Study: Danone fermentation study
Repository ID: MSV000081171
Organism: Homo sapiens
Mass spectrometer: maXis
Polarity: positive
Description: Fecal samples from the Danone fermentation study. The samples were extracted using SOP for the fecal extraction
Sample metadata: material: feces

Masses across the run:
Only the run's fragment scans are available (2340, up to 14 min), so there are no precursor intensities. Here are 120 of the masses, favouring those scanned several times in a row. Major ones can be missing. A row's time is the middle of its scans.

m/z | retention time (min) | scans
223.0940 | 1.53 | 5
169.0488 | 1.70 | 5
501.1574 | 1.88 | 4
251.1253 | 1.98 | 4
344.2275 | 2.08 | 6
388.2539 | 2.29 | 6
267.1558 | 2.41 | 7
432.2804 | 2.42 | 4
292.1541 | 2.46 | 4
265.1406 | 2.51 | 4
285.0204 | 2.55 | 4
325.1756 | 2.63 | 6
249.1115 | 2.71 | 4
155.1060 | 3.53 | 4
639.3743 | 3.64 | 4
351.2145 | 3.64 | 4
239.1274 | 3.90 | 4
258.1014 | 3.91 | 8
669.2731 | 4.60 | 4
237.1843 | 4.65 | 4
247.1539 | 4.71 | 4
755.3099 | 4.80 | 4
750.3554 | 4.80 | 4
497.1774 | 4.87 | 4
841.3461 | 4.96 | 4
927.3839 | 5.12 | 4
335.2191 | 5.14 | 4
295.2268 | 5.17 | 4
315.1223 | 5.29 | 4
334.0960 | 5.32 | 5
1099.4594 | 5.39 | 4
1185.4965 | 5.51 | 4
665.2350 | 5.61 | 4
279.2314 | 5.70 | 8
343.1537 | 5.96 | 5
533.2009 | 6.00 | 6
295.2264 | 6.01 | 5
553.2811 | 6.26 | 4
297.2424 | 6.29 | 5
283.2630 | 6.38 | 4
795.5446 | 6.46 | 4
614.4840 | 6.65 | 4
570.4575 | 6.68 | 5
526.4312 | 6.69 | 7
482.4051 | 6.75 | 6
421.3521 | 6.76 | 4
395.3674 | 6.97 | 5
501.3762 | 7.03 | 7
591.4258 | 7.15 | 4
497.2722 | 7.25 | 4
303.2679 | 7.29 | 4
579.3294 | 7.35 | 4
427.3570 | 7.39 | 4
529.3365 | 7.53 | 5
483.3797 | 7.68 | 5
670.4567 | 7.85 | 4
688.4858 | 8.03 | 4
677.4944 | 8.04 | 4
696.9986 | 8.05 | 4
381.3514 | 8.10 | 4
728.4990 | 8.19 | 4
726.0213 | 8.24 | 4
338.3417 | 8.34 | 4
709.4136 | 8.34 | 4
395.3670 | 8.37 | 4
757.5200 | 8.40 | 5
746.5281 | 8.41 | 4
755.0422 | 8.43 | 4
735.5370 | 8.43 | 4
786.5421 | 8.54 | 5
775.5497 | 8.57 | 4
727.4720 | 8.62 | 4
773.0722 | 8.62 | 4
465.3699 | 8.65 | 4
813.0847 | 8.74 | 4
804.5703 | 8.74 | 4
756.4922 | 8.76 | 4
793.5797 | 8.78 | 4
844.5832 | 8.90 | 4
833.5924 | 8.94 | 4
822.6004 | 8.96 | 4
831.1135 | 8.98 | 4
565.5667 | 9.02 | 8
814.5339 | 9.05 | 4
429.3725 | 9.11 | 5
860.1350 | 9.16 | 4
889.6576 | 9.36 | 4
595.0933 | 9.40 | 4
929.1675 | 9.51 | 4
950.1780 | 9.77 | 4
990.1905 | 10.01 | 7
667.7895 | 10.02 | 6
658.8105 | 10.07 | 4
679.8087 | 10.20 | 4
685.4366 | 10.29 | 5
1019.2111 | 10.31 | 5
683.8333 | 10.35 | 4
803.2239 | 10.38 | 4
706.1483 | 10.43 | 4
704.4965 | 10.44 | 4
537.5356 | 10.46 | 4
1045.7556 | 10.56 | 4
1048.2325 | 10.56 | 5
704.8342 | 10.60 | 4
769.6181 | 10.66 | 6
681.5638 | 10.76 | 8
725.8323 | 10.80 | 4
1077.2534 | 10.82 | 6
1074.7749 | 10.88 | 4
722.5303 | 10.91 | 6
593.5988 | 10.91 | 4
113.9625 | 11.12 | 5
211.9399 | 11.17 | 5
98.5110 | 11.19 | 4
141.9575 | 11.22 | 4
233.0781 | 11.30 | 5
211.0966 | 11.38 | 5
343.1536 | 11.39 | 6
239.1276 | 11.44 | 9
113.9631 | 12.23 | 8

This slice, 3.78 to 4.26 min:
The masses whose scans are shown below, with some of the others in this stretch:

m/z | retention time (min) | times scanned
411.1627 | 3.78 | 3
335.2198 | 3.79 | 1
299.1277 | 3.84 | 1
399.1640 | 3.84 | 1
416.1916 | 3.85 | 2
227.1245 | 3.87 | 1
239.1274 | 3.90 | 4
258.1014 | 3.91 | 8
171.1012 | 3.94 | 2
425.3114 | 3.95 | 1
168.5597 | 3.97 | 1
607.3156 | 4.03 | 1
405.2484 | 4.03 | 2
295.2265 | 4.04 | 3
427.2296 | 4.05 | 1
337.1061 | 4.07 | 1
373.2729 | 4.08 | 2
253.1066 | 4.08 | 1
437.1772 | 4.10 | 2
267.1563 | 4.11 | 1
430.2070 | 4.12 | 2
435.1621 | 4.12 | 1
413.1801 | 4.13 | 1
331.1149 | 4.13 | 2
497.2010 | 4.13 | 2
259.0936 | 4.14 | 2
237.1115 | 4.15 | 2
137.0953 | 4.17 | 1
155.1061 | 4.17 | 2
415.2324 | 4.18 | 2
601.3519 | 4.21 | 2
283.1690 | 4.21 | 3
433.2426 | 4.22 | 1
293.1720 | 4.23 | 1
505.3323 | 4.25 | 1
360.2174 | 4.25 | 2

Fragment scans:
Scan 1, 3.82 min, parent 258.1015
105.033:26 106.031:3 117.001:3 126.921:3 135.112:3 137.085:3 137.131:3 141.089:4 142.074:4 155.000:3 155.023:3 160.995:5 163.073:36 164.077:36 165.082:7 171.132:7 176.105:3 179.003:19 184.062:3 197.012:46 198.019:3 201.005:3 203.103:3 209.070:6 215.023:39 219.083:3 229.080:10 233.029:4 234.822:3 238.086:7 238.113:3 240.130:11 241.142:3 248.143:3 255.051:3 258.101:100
Reads as calcium adduct ion (CaC10H20NO4+).

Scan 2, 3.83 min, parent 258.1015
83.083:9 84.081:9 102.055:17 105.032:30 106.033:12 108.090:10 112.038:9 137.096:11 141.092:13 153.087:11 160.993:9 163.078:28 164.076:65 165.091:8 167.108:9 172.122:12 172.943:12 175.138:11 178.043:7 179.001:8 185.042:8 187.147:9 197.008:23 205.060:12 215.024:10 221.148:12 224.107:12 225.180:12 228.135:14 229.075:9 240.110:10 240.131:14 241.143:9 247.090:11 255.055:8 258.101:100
Low-mass fragments fit 137.096 C9H13O+, 112.038 C5H6NO2+, 102.055 C4H8NO2+, 84.081 C5H10N+.

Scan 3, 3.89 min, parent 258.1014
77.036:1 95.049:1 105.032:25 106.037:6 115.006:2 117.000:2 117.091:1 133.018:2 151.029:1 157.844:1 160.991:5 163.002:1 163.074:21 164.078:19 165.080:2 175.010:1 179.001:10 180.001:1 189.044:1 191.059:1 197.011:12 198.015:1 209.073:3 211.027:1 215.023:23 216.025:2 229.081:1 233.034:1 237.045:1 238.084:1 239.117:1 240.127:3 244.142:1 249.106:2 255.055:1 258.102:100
Reads as calcium adduct ion (CaC10H20NO4+).

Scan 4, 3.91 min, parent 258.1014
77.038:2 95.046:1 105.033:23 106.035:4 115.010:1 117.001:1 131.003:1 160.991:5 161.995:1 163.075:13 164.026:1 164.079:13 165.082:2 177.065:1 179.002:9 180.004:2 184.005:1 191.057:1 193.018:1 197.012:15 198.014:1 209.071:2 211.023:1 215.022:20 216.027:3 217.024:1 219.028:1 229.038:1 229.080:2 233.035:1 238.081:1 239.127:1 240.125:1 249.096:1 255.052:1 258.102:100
Reads as calcium adduct ion (CaC10H20NO4+).

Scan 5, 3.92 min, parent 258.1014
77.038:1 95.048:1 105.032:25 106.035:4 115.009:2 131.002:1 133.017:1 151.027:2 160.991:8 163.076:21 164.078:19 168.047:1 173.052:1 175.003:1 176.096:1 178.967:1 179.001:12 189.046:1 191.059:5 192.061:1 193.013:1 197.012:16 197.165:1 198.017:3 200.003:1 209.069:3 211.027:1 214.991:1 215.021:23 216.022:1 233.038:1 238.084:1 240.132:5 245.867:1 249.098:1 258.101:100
Reads as calcium adduct ion (CaC10H20NO4+).

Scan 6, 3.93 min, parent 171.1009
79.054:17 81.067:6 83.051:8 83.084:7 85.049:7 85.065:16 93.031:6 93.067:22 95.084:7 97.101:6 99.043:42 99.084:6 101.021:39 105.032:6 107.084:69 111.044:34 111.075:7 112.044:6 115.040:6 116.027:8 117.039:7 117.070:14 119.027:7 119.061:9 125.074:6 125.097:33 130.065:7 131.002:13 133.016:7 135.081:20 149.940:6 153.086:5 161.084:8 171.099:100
Mass differences fit 3 H2O to 117.070, CH2O2 + H2O to 107.084. Low-mass fragments fit 111.044 C6H7O2+, 97.101 C7H13+, 95.084 C7H11+, 85.065 C5H9O+, 79.054 C6H7+.

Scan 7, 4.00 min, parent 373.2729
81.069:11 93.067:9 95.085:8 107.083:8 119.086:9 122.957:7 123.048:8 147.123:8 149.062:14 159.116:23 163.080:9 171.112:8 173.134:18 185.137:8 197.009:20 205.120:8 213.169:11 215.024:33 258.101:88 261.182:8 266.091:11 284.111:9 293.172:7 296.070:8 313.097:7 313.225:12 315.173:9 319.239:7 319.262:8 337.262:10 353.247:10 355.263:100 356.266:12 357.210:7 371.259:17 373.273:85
The ion is C24H37O3+.

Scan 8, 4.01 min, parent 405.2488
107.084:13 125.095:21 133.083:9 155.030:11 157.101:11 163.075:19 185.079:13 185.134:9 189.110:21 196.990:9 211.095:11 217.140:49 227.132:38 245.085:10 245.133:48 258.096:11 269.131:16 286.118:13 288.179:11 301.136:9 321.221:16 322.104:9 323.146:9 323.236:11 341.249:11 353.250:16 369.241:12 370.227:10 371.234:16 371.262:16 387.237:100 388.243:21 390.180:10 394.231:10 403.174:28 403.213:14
The ion is C20H37O8+. A better scan would help confirm this. Some main peaks are unassigned, so the spectrum may be mixed.

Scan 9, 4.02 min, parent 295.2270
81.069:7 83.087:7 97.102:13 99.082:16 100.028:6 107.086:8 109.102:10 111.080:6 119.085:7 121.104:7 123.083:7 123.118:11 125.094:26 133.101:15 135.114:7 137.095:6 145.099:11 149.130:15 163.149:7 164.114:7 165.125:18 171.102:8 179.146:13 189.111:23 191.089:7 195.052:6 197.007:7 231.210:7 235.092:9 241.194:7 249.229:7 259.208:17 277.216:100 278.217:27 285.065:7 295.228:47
The ion is C18H31O3+.

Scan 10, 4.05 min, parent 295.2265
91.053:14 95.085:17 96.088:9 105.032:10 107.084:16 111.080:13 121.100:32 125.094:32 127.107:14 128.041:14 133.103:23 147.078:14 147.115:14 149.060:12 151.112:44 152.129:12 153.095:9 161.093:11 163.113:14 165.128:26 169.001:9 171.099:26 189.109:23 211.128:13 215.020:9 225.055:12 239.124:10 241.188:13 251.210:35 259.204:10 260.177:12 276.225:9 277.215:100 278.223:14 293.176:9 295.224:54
The ion is C18H31O3+.

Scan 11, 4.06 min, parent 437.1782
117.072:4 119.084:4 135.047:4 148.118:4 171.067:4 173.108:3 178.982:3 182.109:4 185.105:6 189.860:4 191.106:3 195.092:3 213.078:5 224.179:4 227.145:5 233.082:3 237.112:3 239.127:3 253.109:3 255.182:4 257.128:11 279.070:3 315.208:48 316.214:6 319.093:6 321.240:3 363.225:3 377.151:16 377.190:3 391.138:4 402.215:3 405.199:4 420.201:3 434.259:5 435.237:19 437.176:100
Best ion formula, uncertain: C20H30NaO9+. A better scan would help confirm this.

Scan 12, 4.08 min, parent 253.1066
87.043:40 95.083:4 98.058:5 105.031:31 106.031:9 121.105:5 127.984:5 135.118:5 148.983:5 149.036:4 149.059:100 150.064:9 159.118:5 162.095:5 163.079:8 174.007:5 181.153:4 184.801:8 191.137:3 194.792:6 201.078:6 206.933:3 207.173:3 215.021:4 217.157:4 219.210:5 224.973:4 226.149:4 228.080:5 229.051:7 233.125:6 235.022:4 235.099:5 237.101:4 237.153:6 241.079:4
Ion C13H17O5+, likely [M+H]+ of C13H16O5; structure open.
Assigned peaks:
  m/z 87.043 C4H7O2+
  m/z 149.059 C9H9O2+

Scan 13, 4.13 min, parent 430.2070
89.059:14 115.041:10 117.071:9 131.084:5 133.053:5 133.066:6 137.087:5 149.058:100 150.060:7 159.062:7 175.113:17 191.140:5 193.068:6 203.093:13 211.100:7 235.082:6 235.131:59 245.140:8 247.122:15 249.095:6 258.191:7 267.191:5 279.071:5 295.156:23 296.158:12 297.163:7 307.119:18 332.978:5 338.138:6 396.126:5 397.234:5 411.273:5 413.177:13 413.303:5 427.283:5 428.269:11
The ion is C20H32NO9+. A better scan would help confirm this.

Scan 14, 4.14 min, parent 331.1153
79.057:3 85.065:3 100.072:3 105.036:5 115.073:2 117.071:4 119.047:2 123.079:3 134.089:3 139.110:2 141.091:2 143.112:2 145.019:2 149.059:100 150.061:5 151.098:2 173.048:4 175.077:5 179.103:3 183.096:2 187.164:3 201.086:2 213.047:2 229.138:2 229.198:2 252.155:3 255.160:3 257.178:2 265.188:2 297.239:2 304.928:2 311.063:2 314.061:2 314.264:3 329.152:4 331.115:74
Best ion formula, uncertain: C16H20NaO6+.
Assigned peaks:
  m/z 149.059 C9H9O2+
  m/z 331.115 C16H20NaO6+ precursor

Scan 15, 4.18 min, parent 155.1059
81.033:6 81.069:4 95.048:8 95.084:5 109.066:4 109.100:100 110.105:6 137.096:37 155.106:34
The ion is C9H15O2+. A better scan would help confirm this.

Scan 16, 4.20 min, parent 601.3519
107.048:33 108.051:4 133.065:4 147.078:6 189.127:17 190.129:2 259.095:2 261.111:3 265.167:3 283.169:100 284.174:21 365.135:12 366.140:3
Best ion formula, uncertain: C38H49O6+.
Assigned peaks:
  m/z 107.048 C7H7O+
  m/z 189.127 C13H17O+
  m/z 283.169 C19H23O2+
  m/z 365.135 C22H21O5+

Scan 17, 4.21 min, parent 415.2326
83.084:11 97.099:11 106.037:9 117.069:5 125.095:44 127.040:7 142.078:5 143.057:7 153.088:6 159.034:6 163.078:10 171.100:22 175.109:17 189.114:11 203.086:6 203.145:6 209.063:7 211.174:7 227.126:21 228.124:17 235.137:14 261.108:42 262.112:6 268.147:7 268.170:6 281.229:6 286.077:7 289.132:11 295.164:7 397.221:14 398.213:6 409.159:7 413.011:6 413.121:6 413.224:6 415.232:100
The ion is C21H35O8+. A better scan would help confirm this.

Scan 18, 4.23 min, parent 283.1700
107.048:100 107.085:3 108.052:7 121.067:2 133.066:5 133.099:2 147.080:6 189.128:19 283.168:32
Ion C19H23O2+, likely [M+H]+ of C19H22O2; structure open. A better scan would help confirm this.
Assigned peaks:
  m/z 107.048 C7H7O+
  m/z 147.080 C10H11O+
  m/z 283.168 C19H23O2+ precursor

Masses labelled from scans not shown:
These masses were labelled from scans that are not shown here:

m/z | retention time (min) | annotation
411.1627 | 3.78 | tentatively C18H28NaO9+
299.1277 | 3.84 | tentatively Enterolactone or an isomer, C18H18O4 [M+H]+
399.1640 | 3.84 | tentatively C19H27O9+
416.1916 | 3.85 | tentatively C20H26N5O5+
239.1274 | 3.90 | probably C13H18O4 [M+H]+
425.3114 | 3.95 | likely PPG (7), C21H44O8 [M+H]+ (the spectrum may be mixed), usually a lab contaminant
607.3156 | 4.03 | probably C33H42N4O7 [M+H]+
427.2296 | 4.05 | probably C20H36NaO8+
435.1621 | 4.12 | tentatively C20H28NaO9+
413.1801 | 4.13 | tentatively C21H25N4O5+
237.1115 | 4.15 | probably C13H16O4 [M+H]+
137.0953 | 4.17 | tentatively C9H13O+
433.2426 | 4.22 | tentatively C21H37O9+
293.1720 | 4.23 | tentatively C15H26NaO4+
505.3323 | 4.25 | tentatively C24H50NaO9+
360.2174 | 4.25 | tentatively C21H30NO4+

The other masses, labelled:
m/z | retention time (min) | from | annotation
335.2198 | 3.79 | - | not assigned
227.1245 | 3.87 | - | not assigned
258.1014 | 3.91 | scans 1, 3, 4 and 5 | probably a calcium adduct ion
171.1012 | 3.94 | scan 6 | not assigned
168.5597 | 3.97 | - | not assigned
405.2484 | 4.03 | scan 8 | probably C20H37O8+ (the spectrum may be mixed)
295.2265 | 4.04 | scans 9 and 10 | probably C18H31O3+
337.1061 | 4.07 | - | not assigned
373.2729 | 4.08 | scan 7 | probably C24H37O3+
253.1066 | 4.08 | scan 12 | probably C13H16O5 [M+H]+
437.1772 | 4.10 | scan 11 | tentatively C20H30NaO9+
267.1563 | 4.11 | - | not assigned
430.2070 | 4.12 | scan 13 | probably C20H32NO9+
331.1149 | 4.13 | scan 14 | tentatively C16H20NaO6+
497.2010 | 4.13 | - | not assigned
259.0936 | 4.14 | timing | probably [M+Na]+ of the molecule that gives 237.1115 (C13H16O4)
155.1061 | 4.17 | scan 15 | probably C9H15O2+
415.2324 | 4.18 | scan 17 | probably C21H35O8+
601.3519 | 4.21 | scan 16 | tentatively C38H49O6+
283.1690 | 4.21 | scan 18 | probably C19H22O2 [M+H]+

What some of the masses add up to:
- At 4.15 min, 2 masses probably come from one molecule, C13H16O4: 237.1115 [M+H]+ and 259.0936 [M+Na]+.